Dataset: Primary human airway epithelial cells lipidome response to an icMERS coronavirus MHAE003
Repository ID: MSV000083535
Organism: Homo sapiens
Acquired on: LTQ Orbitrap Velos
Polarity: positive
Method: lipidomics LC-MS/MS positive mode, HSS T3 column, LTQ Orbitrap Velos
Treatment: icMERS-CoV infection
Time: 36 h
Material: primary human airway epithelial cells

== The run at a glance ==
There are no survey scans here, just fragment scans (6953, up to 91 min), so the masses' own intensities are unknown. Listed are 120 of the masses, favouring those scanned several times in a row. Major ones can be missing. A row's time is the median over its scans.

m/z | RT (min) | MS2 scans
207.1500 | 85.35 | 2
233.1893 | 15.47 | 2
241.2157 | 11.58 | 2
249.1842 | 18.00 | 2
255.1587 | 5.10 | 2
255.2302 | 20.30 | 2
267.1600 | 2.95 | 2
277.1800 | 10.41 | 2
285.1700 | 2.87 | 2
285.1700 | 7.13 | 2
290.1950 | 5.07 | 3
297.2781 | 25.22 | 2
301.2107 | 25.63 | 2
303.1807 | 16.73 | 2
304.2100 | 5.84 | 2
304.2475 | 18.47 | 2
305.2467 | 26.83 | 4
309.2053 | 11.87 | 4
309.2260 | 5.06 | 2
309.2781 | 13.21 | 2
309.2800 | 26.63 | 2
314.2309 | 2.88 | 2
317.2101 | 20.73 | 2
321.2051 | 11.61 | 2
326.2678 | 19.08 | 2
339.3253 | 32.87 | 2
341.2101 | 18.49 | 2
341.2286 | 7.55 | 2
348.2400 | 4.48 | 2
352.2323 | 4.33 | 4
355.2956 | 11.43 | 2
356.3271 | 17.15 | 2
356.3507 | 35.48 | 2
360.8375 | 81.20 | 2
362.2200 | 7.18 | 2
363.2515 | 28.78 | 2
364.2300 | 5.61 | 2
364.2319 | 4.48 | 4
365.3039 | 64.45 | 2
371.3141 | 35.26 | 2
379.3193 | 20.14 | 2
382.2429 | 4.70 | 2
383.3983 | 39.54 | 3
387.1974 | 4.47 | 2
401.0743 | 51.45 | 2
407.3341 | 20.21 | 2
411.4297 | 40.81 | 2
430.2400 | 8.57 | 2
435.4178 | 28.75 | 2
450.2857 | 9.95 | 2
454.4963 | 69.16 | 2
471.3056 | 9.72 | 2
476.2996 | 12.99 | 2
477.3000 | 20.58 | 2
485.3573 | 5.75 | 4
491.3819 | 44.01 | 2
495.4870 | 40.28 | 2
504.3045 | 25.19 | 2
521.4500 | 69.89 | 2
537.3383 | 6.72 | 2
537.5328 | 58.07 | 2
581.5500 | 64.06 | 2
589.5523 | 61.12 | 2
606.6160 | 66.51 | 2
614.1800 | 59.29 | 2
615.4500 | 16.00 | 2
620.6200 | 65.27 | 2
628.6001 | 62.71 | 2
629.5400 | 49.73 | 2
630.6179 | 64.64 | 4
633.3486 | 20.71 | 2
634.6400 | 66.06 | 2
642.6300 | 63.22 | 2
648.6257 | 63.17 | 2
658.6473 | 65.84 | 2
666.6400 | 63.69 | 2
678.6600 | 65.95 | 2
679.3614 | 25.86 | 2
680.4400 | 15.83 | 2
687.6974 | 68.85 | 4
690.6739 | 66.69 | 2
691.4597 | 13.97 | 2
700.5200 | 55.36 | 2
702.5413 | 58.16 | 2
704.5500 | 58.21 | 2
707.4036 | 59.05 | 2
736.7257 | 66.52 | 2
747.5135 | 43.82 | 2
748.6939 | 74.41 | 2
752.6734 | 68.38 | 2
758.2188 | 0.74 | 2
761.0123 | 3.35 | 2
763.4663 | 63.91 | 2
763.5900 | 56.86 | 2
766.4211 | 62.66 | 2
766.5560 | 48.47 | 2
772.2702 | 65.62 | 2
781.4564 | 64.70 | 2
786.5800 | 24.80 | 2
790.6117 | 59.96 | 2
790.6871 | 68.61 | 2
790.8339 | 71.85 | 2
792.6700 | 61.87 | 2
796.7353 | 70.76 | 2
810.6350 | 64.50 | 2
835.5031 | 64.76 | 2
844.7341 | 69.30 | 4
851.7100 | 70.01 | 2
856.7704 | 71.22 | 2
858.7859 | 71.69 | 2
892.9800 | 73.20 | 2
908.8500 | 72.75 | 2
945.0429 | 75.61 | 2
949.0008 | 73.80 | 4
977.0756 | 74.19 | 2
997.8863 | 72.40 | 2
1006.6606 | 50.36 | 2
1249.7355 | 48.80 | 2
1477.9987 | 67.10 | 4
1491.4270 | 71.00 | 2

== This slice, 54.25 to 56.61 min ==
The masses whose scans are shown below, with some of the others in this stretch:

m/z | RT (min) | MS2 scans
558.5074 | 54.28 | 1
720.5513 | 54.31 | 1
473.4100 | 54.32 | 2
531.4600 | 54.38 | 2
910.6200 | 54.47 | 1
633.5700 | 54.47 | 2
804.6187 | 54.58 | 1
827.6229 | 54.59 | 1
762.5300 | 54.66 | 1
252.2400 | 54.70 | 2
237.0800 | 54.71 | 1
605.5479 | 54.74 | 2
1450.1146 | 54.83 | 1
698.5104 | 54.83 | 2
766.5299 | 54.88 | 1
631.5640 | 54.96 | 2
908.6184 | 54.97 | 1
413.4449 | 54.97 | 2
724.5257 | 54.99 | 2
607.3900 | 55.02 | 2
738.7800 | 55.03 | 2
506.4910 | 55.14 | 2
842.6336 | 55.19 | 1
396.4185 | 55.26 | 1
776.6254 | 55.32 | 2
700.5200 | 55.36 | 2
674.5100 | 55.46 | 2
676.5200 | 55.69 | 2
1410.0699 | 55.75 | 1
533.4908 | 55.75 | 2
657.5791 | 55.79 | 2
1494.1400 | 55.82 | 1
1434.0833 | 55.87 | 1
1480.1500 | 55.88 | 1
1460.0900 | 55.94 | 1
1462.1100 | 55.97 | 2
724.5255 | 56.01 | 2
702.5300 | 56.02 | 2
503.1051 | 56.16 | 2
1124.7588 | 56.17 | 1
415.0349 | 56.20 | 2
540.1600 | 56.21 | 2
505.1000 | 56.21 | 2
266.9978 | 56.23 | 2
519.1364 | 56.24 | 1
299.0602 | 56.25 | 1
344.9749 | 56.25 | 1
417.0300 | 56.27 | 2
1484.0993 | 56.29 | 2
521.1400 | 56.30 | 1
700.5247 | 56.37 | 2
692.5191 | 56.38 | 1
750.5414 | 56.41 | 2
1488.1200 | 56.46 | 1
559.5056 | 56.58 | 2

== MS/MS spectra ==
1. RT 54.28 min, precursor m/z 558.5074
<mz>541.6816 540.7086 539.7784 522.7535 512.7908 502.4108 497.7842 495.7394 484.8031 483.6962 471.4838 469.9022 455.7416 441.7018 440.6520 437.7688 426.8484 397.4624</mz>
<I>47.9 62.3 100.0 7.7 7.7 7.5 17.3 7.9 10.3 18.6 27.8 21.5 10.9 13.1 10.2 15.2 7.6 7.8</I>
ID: Reads as inorganic or metal-containing ion.

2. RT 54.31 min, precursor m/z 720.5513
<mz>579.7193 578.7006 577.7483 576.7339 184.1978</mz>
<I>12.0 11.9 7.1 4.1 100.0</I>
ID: Ion formula probably C39H79NO8P+. Some main peaks are unassigned, so the spectrum may be mixed.

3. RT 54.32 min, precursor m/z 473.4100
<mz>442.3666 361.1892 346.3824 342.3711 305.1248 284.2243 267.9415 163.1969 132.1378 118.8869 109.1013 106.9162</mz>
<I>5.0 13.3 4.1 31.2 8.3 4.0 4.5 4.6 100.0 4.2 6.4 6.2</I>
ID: Small ions: 132.1378 C7H18NO+, 109.1013 C8H13+. Tentative formulas, best first: C30H53N2O2+ 0.13.

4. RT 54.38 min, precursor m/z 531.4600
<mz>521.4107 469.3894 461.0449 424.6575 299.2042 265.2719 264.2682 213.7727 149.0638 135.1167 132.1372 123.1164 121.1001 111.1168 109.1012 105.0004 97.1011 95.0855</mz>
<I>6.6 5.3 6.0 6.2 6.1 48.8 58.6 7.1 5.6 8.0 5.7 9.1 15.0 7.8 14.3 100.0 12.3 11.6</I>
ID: Small ions: 135.1167 C10H15+, 123.1164 C9H15+, 111.1168 C8H15+, 109.1012 C8H13+, 97.1011 C7H13+, 95.0855 C7H11+.

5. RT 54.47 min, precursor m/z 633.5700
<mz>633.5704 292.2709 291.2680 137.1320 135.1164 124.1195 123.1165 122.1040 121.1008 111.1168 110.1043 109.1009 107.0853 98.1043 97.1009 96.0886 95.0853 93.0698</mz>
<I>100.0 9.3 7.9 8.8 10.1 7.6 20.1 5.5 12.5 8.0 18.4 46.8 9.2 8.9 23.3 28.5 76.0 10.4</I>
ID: Small ions: 137.1320 C10H17+, 135.1164 C10H15+, 123.1165 C9H15+, 121.1008 C9H13+, 111.1168 C8H15+, 109.1009 C8H13+, 107.0853 C8H11+, 97.1009 C7H13+, 95.0853 C7H11+, 93.0698 C7H9+.

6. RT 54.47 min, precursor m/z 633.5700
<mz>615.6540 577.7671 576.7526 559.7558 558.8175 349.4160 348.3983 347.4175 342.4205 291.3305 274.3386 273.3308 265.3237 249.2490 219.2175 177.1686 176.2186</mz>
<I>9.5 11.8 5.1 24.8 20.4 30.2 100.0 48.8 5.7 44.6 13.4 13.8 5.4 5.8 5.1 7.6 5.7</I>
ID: Ion formula probably C41H75O4+. What was isolated is the M+2 isotope of that ion.

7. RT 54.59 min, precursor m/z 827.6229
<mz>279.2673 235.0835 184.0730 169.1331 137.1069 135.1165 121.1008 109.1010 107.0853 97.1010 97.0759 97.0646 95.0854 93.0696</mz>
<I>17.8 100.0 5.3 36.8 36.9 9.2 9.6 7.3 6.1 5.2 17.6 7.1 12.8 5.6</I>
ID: Ion formula probably C46H88N2O8P+.
Peak formulas, by exact mass: m/z 93.0696 C7H9+ | m/z 95.0854 C7H11+ | m/z 97.0646 C6H9O+ | m/z 97.0759 C5H9N2+ | m/z 97.1010 C7H13+ | m/z 107.0853 C8H11+ | m/z 109.1010 C8H13+ | m/z 121.1008 C9H13+ | m/z 135.1165 C10H15+ | m/z 137.1069 C8H13N2+ | m/z 169.1331 C9H17N2O+ | m/z 184.0730 C5H15NO4P+ | m/z 235.0835 C8H16N2O4P+ | m/z 279.2673 C19H35O+

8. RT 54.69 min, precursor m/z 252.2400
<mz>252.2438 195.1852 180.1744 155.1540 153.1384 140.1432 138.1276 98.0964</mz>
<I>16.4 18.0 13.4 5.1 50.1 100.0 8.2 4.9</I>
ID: Ion C15H30N3+, likely [M+H]+ of C15H29N3; structure open.
Peak formulas, by exact mass: m/z 98.0964 C6H12N+ | m/z 138.1276 C9H16N+ | m/z 140.1432 C9H18N+ | m/z 153.1384 C9H17N2+ loss of C6H13N | m/z 155.1540 C9H19N2+ loss of C6H11N | m/z 180.1744 C12H22N+ loss of C3H8N2 | m/z 195.1852 C12H23N2+ loss of C3H7N | m/z 252.2438 precursor

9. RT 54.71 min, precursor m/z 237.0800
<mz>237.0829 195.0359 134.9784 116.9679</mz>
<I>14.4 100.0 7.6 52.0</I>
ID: Reads as inorganic or metal-containing ion.

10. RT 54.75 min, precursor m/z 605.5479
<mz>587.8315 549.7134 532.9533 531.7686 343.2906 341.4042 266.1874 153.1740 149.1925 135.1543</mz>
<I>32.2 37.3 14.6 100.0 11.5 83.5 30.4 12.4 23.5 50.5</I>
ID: The ion is C39H73O4+. This scan alone may not settle the call.

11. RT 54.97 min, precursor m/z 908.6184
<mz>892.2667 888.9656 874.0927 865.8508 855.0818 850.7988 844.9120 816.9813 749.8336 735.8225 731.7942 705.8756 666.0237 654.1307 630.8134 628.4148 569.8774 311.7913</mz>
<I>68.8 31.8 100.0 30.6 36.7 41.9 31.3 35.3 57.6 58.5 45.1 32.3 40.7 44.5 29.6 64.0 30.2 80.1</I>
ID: Ion formula probably C47H91NO13P+. Some main peaks are unassigned, so the spectrum may be mixed.

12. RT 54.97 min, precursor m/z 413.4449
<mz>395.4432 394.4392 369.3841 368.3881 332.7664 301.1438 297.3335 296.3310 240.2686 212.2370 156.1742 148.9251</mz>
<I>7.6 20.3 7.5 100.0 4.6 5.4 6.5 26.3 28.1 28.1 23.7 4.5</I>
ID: Losses from the precursor: C2H7N to 368.3881. Tentative formulas, best first: C26H57N2O+ 0.83. If right, neutral C26H56N2O, [M+H]+. Assuming C26H57N2O+: assigned ions: 369.3841 C23H49N2O+, 368.3881 C24H50NO+, 296.3310 C20H42N+, 240.2686 C16H34N+, 212.2370 C14H30N+, 156.1742 C10H22N+.

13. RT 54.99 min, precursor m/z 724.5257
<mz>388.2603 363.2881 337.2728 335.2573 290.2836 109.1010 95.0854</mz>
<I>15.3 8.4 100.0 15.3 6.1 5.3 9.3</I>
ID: A weak lead: PE O-36:5, C41H74NO7P, [M+H]+.
Peak formulas, by exact mass: m/z 95.0854 C7H11+ | m/z 109.1010 C8H13+ | m/z 290.2836 C20H36N+ | m/z 335.2573 C21H35O3+ | m/z 337.2728 C21H37O3+ | m/z 363.2881 C23H39O3+ | m/z 388.2603 C20H39NO4P+

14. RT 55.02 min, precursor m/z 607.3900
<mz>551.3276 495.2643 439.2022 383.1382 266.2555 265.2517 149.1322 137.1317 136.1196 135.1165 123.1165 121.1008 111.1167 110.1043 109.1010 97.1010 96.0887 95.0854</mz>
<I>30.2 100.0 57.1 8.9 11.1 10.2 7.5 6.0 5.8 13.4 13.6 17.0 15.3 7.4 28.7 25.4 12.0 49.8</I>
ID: Ion C38H56O4P+, likely [M+H]+ of C38H55O4P; structure open.
Peak formulas, by exact mass: m/z 95.0854 C7H11+ | m/z 97.1010 C7H13+ | m/z 109.1010 C8H13+ | m/z 111.1167 C8H15+ | m/z 121.1008 C9H13+ | m/z 123.1165 C9H15+ | m/z 135.1165 C10H15+ | m/z 137.1317 C10H17+ | m/z 149.1322 C11H17+ | m/z 265.2517 C18H33O+ | m/z 383.1382 C22H24O4P+ | m/z 439.2022 C26H32O4P+ | m/z 495.2643 C30H40O4P+ | m/z 551.3276 C34H48O4P+ loss of C4H8
Structure candidates for C38H55O4P [M+H]+, most likely first: CC(C)(C)c1ccc(OP(=O)(Oc2ccc(C(C)(C)C)cc2C(C)(C)C)Oc2ccc(C(C)(C)C)cc2C(C)(C)C)cc1 (in silico): 0.15 | (2-tert-butylphenyl) bis(2,4-ditert-butylphenyl) phosphate, CC(C)(C)c1ccc(OP(=O)(Oc2ccccc2C(C)(C)C)Oc2ccc(C(C)(C)C)cc2C(C)(C)C)c(C(C)(C)C)c1: 0.06 | something else: 0.79

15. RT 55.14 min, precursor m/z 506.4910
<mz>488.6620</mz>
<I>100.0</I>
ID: The ion is C33H64NO2+. This scan alone may not settle the call. Some main peaks are unassigned, so the spectrum may be mixed.

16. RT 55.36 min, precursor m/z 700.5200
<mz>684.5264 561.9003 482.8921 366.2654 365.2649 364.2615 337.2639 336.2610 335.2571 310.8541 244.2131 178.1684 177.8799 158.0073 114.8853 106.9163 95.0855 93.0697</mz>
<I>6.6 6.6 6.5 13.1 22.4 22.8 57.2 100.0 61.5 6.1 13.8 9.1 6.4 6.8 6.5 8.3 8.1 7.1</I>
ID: Small ions: 95.0855 C7H11+, 93.0697 C7H9+.

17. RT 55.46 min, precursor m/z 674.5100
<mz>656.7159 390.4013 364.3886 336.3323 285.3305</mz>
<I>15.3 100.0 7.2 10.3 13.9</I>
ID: Ion formula probably C37H73NO7P+.

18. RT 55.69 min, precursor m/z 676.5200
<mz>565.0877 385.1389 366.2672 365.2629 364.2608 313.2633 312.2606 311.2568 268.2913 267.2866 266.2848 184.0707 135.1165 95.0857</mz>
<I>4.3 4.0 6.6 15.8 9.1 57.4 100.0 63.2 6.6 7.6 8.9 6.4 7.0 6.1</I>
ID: Small ions: 135.1165 C10H15+, 95.0857 C7H11+.

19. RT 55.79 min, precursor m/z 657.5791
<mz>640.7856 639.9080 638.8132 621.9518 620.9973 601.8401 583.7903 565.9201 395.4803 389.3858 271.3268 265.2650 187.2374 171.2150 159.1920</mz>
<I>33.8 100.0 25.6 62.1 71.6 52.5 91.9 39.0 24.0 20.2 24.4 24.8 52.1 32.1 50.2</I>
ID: Ion formula probably C43H77O4+. This scan alone may not settle the call.

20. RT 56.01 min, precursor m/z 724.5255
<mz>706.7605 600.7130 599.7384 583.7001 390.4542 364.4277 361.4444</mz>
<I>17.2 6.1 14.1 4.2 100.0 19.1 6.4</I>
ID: Ion formula probably C41H75NO7P+. Some main peaks are unassigned, so the spectrum may be mixed.

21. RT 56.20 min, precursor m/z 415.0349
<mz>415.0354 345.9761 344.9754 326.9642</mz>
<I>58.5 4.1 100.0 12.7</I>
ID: Reads as inorganic or metal-containing ion.

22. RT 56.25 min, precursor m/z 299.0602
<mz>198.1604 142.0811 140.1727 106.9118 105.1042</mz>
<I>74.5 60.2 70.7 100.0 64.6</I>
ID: Ion formula probably C12H16N2O3PS+.

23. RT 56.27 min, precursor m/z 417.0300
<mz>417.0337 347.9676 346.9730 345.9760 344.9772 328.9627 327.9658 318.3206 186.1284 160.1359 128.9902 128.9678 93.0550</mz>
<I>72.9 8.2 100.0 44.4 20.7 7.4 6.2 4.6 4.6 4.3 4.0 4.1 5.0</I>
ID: Reads as inorganic or metal-containing ion.

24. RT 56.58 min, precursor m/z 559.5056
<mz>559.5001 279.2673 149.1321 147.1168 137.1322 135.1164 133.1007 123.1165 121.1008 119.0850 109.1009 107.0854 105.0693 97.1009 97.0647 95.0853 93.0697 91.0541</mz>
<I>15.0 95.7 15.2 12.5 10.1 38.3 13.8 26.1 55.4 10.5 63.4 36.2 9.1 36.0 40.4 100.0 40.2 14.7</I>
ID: Ion formula probably C37H67O3+.
Peak formulas, by exact mass: m/z 91.0541 C7H7+ | m/z 93.0697 C7H9+ | m/z 95.0853 C7H11+ | m/z 97.0647 C6H9O+ | m/z 97.1009 C7H13+ | m/z 105.0693 C8H9+ | m/z 107.0854 C8H11+ | m/z 109.1009 C8H13+ | m/z 119.0850 C9H11+ | m/z 121.1008 C9H13+ | m/z 123.1165 C9H15+ | m/z 133.1007 C10H13+ | m/z 135.1164 C10H15+ | m/z 137.1322 C10H17+ | m/z 147.1168 C11H15+ | m/z 149.1321 C11H17+ | m/z 279.2673 C19H35O+

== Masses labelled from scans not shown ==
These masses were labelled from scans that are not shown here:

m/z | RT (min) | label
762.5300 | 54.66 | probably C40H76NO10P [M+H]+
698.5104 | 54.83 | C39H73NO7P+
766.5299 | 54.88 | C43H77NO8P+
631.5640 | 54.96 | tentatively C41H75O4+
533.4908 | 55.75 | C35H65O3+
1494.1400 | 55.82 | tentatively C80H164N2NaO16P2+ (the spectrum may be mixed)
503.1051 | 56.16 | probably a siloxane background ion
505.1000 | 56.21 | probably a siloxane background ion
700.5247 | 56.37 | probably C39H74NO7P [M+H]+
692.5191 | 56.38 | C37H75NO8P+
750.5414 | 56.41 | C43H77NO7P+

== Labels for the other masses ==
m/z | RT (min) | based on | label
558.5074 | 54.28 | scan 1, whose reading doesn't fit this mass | unknown
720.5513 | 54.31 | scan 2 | tentatively C39H79NO8P+ (the spectrum may be mixed)
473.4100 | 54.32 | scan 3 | unknown
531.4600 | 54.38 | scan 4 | unknown
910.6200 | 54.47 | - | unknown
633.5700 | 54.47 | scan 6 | perhaps an isotope peak of C41H75O4+
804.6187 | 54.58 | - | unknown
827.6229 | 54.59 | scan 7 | tentatively C46H88N2O8P+
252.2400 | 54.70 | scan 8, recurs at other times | probably C15H29N3 [M+H]+ (perhaps background, or a peak's tail)
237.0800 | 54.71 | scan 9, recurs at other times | probably an inorganic or metal-containing ion (perhaps background, or a peak's tail)
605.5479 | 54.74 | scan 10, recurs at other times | probably C39H73O4+ (perhaps background, or a peak's tail)
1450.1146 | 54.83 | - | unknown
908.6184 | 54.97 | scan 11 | tentatively C47H91NO13P+ (the spectrum may be mixed)
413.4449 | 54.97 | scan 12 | unknown
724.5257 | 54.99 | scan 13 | tentatively PE O-36:5, C41H74NO7P [M+H]+
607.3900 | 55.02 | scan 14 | probably C38H55O4P [M+H]+
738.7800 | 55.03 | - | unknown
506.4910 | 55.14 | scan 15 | probably C33H64NO2+ (the spectrum may be mixed)
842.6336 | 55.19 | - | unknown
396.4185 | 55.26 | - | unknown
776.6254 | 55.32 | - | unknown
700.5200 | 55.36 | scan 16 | unknown
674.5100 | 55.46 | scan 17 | tentatively C37H73NO7P+
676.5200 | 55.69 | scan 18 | unknown
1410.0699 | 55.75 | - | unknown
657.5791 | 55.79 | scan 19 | tentatively C43H77O4+
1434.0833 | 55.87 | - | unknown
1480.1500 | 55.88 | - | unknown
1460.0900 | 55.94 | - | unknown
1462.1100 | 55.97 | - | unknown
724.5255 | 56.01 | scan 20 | tentatively C41H75NO7P+ (the spectrum may be mixed)
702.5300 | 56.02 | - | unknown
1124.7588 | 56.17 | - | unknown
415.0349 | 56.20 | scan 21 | probably an inorganic or metal-containing ion
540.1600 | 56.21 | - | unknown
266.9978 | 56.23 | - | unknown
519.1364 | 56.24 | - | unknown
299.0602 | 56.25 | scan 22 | tentatively C12H16N2O3PS+
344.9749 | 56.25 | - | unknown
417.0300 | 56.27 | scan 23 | probably an inorganic or metal-containing ion
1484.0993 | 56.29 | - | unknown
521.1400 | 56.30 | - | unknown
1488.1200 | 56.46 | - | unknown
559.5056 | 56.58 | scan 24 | tentatively C37H67O3+